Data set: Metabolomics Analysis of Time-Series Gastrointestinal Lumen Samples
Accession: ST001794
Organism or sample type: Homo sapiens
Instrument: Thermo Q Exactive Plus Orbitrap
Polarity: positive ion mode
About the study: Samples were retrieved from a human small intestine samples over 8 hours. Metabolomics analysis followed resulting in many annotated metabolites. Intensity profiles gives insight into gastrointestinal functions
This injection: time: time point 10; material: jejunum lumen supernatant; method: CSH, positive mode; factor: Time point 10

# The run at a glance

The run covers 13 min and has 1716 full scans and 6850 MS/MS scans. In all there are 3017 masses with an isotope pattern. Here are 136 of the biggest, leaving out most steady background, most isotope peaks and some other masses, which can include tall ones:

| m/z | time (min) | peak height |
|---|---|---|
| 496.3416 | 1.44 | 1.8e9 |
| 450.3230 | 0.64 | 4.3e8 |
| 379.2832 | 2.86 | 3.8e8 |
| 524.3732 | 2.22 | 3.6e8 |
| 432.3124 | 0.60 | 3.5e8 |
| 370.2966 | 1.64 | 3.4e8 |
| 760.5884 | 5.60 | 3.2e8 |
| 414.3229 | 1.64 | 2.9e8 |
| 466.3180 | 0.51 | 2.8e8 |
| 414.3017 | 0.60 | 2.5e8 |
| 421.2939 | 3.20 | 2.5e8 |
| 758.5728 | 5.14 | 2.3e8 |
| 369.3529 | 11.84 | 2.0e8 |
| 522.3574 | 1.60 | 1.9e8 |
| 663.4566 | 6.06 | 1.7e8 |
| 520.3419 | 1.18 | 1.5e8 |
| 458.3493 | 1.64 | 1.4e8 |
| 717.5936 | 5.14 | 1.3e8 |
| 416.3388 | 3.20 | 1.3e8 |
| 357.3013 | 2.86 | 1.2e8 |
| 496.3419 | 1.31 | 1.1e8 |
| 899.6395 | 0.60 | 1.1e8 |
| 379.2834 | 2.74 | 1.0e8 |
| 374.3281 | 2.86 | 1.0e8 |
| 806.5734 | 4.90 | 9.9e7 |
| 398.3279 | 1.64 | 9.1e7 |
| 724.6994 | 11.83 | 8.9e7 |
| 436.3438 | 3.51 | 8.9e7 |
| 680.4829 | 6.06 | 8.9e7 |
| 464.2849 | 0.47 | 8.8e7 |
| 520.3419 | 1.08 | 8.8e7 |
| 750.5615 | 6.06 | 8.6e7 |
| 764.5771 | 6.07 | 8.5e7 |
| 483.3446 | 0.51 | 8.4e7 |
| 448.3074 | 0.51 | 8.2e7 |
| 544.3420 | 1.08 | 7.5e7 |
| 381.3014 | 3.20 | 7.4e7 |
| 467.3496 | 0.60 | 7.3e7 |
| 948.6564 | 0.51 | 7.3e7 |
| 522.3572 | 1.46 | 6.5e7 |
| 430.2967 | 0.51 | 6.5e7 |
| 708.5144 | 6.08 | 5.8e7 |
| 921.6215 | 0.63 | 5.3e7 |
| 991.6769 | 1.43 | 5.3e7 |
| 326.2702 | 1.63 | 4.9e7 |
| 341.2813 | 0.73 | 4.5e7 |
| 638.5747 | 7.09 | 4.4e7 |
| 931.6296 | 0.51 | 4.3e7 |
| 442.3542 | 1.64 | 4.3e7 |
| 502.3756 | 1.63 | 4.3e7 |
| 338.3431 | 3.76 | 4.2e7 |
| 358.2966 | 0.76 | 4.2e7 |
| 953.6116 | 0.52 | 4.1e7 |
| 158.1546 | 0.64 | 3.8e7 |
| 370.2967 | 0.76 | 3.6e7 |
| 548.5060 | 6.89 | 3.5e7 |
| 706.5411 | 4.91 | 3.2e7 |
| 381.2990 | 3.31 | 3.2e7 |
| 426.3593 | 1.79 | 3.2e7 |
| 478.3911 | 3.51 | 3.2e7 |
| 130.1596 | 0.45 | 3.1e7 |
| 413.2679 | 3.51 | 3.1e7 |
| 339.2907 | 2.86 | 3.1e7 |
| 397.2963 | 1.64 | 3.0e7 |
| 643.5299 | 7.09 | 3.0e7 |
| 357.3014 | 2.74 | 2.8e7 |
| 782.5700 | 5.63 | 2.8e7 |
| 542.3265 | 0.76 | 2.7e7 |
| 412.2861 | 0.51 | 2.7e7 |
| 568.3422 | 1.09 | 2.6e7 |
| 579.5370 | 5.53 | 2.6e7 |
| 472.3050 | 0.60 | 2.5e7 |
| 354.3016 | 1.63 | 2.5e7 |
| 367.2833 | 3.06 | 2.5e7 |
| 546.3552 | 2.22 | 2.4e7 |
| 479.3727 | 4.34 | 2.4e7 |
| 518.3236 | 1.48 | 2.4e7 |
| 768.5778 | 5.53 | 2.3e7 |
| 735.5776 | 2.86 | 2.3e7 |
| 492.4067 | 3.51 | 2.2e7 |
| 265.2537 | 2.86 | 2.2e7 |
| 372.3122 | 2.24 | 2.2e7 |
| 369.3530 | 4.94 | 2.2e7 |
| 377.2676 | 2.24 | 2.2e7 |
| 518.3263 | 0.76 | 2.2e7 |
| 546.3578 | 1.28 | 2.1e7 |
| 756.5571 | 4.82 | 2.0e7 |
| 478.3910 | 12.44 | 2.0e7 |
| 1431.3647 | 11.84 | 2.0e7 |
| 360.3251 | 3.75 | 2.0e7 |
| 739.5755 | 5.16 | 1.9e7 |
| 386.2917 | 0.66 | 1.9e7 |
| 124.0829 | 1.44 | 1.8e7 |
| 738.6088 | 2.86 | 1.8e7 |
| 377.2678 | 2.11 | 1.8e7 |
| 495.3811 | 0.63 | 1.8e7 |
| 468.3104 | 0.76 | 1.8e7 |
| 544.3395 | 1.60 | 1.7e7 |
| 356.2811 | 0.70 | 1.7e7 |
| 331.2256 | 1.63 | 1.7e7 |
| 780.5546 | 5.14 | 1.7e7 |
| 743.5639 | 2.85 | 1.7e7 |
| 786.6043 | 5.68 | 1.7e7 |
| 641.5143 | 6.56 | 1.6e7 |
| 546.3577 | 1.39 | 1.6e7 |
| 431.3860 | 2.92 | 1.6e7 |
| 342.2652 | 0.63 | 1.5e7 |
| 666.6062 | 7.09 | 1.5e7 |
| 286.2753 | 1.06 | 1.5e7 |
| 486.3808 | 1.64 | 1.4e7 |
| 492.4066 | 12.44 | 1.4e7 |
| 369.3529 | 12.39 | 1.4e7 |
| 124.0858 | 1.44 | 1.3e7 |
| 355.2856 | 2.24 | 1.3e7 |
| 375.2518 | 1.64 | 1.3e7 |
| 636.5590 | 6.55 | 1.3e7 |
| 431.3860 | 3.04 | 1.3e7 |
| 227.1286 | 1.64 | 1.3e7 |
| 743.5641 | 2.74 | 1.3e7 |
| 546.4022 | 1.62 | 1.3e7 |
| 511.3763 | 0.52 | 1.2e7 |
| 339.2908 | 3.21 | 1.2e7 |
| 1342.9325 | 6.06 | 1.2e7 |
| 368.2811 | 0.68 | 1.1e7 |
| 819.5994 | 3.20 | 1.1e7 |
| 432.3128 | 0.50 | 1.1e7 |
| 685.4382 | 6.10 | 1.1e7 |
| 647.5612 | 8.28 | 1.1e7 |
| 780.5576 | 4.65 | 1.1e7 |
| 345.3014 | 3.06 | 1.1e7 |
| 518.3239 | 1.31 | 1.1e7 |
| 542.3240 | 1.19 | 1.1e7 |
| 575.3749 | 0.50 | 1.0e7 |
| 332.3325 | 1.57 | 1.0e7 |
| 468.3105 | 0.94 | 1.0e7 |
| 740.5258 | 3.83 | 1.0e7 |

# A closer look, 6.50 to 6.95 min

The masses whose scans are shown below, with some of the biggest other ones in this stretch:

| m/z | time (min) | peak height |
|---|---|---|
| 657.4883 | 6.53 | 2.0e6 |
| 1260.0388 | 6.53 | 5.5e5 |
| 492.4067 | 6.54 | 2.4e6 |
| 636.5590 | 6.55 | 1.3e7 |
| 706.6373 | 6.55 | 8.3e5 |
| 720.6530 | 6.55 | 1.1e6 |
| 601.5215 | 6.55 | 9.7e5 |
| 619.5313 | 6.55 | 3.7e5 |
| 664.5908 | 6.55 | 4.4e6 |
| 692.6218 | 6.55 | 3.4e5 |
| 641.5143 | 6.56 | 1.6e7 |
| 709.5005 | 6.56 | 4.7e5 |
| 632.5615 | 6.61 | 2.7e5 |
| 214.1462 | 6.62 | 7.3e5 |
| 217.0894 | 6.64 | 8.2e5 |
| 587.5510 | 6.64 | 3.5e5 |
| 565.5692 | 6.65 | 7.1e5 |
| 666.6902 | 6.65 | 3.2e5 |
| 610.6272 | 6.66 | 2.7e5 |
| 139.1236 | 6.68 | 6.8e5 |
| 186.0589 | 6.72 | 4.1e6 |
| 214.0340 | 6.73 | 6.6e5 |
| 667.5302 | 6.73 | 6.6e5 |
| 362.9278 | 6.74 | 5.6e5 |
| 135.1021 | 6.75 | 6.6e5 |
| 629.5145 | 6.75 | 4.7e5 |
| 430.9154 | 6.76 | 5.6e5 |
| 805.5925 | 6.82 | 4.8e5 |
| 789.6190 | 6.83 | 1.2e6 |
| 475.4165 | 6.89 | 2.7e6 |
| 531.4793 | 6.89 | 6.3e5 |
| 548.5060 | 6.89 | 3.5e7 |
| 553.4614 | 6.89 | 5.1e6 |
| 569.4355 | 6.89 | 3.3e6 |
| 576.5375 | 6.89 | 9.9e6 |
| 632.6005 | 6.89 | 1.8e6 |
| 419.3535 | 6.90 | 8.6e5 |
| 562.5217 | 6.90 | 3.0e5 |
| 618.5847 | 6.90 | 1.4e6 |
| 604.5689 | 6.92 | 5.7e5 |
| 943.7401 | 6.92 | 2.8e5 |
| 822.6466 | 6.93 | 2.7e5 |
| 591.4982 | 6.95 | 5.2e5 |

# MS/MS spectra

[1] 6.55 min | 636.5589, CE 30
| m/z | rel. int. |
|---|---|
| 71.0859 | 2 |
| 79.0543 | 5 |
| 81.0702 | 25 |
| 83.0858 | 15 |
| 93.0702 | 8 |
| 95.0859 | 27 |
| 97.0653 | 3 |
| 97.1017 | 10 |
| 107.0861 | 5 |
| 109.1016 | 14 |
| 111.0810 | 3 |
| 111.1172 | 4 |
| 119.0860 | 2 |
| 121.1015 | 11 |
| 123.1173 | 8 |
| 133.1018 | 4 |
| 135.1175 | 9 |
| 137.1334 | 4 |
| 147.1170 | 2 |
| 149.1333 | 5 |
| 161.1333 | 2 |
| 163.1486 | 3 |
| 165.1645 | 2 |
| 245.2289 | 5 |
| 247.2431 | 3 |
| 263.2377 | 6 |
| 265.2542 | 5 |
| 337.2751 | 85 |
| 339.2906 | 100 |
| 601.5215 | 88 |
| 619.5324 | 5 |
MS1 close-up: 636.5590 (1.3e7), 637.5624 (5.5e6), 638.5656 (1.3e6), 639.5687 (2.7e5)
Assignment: The fragments point to diacylglycerol: DG 18:1_18:2, C39H70O5, [M+NH4]+. Chain lengths come from the fragments; sn-positions and double-bond positions are open.
Fragment ions:
  619.5324 C39H71O5+ (loss of NH3)
  601.5215 C39H69O4+ (loss of H2O + NH3)
  339.2906 C21H39O3+
  337.2751 C21H37O3+
  265.2542 C18H33O+
  263.2377 C18H31O+
  149.1333 C11H17+
  135.1175 C10H15+
  123.1173 C9H15+
  121.1015 C9H13+
  111.1172 C8H15+
  109.1016 C8H13+
  107.0861 C8H11+
  97.1017 C7H13+
  95.0859 C7H11+
  93.0702 C7H9+
  83.0858 C6H11+
  81.0702 C6H9+
  79.0543 C6H7+

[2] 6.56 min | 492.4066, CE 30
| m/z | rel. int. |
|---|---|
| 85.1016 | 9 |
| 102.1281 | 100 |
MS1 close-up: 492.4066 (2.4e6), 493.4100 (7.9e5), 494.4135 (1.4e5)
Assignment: Tentative composition C30H54NO4+. (p = 0.81).
Fragment ions:
  85.1016 C6H13+

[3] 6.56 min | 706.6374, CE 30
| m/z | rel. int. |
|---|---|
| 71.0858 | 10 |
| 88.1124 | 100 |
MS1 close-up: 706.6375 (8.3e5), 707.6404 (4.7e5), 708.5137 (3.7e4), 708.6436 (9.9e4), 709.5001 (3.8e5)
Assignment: Tentative composition C44H84NO5+. (p = 0.55).
Fragment ions:
  88.1124 C5H14N+
  71.0858 C5H11+

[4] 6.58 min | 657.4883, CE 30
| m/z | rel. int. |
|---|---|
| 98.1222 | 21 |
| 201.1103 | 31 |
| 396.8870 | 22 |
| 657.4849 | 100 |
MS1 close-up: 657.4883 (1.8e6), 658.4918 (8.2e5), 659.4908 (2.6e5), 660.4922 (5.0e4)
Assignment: Appears at about the same time as scan 1, and together they fit one molecule, C39H70O5, as [M+NH4]+ there and [M+K]+ here. So this ion is probably C39H70KO5+.

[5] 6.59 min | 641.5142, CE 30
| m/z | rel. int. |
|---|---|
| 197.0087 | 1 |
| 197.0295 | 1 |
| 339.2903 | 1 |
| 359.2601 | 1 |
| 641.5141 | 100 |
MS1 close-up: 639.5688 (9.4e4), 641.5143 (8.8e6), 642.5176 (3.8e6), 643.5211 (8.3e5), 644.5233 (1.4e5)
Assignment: Appears at about the same time as scan 1, and the two masses fit one molecule, C39H70O5, as [M+NH4]+ there and [M+Na]+ here. That would make the ion C39H70NaO5+.
Fragment ions:
  641.5141 C39H70NaO5+ (precursor)
  359.2601 C23H35O3+
  339.2903 C21H39O3+

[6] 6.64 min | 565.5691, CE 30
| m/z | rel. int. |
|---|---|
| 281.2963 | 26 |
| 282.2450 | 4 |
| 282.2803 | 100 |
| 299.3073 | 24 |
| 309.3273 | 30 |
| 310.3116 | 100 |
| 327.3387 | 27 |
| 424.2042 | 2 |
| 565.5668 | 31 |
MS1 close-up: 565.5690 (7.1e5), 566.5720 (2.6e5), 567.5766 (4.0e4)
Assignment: Likely N-[2-(hexadecanoylamino)ethyl]octadecanamide, CCCCCCCCCCCCCCCCCC(=O)NCCNC(=O)CCCCCCCCCCCCCCC or a close isomer (C36H72N2O2, [M+H]+). (p = 0.73).
Fragment ions:
  565.5668 C36H73N2O2+ (precursor)
  327.3387 C20H43N2O+
  310.3116 C20H40NO+
  309.3273 C20H41N2+
  299.3073 C18H39N2O+
  282.2803 C18H36NO+
  281.2963 C18H37N2+

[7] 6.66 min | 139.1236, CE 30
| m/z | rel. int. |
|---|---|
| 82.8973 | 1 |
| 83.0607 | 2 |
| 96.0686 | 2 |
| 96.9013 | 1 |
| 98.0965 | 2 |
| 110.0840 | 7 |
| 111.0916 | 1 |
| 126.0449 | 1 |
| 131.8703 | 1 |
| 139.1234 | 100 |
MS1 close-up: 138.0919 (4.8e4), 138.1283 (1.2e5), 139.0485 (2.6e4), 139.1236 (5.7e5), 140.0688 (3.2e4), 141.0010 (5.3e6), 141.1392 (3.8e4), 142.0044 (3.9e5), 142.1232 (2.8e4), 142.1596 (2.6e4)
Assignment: The ion is C8H15N2+. (p = 1.00).
Candidates, with the chance of each:
  C4mim, CCCCn1cc[n+](C)c1 as [M]+, p=20%
  5-butan-2-yl-2-methyl-1H-imidazole, CCC(C)c1cnc(C)[nH]1 as [M+H]+, p=9%
  5-butan-2-yl-1-methylimidazole, CCC(C)c1cncn1C as [M+H]+, p=5%
  not listed, p=66%
Fragment ions:
  139.1234 C8H15N2+ (precursor)
  111.0916 C6H11N2+ (loss of C2H4)
  98.0965 C6H12N+ (loss of C2H3N)
  83.0607 C4H7N2+ (loss of C4H8)

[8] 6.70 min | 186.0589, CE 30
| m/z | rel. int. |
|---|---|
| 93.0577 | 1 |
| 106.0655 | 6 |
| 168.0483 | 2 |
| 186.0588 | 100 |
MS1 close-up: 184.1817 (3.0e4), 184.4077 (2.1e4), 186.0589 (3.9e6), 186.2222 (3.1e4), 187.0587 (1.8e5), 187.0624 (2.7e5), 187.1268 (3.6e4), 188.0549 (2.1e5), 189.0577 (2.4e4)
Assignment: Tentative composition C8H12NO2S+. This spectrum alone may not be enough to confirm it. (p = 0.82).
Fragment ions:
  186.0588 C8H12NO2S+ (precursor)
  168.0483 C8H10NOS+ (loss of H2O)
  106.0655 C7H8N+ (loss of CH4O2S)
  93.0577 C6H7N+•

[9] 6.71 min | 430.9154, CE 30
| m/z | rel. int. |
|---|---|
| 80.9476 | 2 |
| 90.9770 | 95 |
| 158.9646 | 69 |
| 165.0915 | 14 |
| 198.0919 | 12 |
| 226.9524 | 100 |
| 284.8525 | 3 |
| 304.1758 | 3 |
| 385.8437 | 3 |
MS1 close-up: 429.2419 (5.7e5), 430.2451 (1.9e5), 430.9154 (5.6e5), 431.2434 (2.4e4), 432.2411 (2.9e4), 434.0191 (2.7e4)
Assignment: Likely salt cluster ion. (p = 0.84)

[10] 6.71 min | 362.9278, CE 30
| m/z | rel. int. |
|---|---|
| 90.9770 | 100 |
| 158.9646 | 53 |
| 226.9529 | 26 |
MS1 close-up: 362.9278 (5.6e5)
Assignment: Likely salt cluster ion. (p = 0.80)

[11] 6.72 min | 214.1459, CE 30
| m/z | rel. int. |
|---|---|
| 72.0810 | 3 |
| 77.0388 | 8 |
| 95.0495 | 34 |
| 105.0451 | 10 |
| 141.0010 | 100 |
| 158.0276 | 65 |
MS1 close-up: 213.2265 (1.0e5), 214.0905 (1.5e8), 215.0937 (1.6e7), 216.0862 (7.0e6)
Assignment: Fragments with one fitting formula: 95.0495 C6H7O+. The spectrum may be mixed.

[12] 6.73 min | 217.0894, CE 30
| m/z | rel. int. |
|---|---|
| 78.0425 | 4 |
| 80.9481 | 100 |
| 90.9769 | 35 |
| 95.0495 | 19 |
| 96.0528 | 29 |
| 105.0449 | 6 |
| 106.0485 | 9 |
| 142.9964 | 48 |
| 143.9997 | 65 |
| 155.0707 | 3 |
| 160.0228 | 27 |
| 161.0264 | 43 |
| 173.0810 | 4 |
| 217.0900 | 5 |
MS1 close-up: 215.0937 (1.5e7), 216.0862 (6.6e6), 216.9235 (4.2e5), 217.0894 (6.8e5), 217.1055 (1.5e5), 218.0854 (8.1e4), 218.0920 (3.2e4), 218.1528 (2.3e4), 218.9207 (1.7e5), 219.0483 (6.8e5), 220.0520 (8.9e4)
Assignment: Mass differences fit C4H8 to 161.0264. Fragments with one fitting formula: 95.0495 C6H7O+.

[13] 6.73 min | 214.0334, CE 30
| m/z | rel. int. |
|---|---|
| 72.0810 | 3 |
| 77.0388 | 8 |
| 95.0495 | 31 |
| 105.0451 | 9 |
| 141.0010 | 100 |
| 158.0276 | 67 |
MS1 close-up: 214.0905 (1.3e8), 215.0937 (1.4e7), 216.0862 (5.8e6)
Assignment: Not annotated. The spectrum may be mixed.

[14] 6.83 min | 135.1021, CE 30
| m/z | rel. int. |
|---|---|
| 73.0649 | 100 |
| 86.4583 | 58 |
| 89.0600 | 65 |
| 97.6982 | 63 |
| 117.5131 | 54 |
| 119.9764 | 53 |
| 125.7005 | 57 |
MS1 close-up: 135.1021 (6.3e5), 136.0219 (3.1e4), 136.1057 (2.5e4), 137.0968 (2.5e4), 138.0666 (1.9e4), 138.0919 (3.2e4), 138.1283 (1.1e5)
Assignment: Tentatively 2-(2-Ethoxyethoxy)ethanol, CCOCCOCCO (C6H14O3, [M+H]+). Much of the strong signal is not assigned to this ion.

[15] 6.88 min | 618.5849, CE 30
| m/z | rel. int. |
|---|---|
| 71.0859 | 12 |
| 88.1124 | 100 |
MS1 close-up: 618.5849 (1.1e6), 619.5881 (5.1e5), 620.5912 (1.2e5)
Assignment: Tentative composition C40H76NO3+. This scan alone may not settle the call. (p = 0.88).
Fragment ions:
  88.1124 C5H14N+
  71.0859 C5H11+

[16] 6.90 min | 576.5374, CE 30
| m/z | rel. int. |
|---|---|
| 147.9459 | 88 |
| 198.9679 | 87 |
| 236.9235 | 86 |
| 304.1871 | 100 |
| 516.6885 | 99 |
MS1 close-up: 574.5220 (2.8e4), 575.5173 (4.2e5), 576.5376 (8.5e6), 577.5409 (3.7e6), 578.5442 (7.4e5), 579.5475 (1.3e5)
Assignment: Likely inorganic or metal-containing ion. (p = 0.65)

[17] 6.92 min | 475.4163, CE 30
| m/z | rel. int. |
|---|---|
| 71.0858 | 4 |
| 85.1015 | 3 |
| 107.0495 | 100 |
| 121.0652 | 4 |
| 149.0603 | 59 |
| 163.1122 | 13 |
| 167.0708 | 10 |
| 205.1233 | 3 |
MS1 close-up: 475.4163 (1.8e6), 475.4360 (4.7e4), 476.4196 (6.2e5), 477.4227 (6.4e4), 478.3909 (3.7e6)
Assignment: Likely octadecyl 3-(3-tert-butyl-4-hydroxyphenyl)propanoate, CCCCCCCCCCCCCCCCCCOC(=O)CCc1ccc(O)c(C(C)(C)C)c1 or a close isomer (C31H54O3, [M+H]+). (p = 0.71). Likely class: Fatty Acyls.
Fragment ions:
  167.0708 C9H11O3+
  163.1122 C11H15O+
  149.0603 C9H9O2+
  107.0495 C7H7O+

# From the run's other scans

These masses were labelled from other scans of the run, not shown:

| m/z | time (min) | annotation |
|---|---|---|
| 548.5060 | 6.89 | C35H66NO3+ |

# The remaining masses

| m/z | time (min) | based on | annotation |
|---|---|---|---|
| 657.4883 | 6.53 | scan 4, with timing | probably [M+K]+ of the molecule that gives 636.5590 (DG 18:1_18:2) |
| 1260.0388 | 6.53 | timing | probably [2M+Na]+ of the molecule that gives 636.5590 (DG 18:1_18:2) |
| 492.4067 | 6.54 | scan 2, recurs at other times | tentatively C30H54NO4+ (perhaps background, or a peak's tail) |
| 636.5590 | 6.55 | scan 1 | DG 18:1_18:2, C39H70O5 [M+NH4]+ |
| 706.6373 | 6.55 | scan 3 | tentatively C44H84NO5+ |
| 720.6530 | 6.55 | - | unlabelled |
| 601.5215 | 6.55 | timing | probably [M+H-H2O]+ of the molecule that gives 636.5590 (DG 18:1_18:2) |
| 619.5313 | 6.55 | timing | probably [M+H]+ of the molecule that gives 636.5590 (DG 18:1_18:2) |
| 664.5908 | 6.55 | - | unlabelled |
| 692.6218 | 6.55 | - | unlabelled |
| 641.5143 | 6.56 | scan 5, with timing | probably [M+Na]+ of the molecule that gives 636.5590 (DG 18:1_18:2) |
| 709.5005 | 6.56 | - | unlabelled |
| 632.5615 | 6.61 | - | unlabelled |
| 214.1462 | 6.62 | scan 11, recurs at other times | unlabelled (perhaps background, or a peak's tail) |
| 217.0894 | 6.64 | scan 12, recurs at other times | unlabelled (perhaps background, or a peak's tail) |
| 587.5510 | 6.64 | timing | probably [M+Na]+ of the molecule that gives 565.5692 (likely N-[2-(hexadecanoylamino)ethyl]octadecanamide or an isomer), usually a lab contaminant |
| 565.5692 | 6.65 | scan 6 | likely N-[2-(hexadecanoylamino)ethyl]octadecanamide or an isomer, C36H72N2O2 [M+H]+, usually a lab contaminant |
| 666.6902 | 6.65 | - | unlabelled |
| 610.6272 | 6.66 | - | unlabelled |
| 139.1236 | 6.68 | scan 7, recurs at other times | C8H15N2+ (perhaps background, or a peak's tail) |
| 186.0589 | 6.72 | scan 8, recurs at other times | tentatively C8H12NO2S+ (perhaps background, or a peak's tail) |
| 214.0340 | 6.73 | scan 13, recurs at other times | unlabelled (perhaps background, or a peak's tail) |
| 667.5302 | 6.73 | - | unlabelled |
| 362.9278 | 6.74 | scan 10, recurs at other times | probably a salt cluster ion (perhaps background, or a peak's tail) |
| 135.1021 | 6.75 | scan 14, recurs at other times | tentatively 2-(2-Ethoxyethoxy)ethanol, C6H14O3 [M+H]+ (the spectrum may be mixed), usually a lab contaminant (perhaps background, or a peak's tail) |
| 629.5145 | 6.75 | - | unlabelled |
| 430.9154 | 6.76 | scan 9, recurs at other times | probably a salt cluster ion (perhaps background, or a peak's tail) |
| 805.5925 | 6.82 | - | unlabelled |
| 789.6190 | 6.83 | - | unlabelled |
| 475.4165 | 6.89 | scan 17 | likely octadecyl 3-(3-tert-butyl-4-hydroxyphenyl)propanoate or an isomer, C31H54O3 [M+H]+, usually a lab contaminant |
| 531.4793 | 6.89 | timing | probably [M+H]+ of the molecule that gives 548.5060 (C35H62O3) |
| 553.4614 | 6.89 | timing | probably [M+Na]+ of the molecule that gives 548.5060 (C35H62O3) |
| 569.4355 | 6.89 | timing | probably [M+K]+ of the molecule that gives 548.5060 (C35H62O3) |
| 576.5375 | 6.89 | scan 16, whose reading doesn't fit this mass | unlabelled |
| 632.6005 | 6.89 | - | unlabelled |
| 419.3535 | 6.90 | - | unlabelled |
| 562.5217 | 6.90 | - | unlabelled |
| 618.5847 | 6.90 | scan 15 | tentatively C40H76NO3+ |
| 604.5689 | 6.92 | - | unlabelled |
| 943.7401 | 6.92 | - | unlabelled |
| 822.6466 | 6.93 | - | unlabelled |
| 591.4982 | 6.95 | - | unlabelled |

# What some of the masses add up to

- At 6.55 min, 6 masses probably come from one molecule, DG 18:1_18:2 (C39H70O5): 636.5590 [M+NH4]+, 619.5313 [M+H]+, 641.5143 [M+Na]+, 657.4883 [M+K]+, 601.5215 [M+H-H2O]+ and 1260.0388 [2M+Na]+.
- At 6.65 min, 2 masses probably come from one molecule, likely N-[2-(hexadecanoylamino)ethyl]octadecanamide or an isomer (C36H72N2O2), usually a lab contaminant: 565.5692 [M+H]+ and 587.5510 [M+Na]+.
- At 6.89 min, 4 masses probably come from one molecule, C35H62O3: 548.5060 [M+NH4]+, 531.4793 [M+H]+, 553.4614 [M+Na]+ and 569.4355 [M+K]+.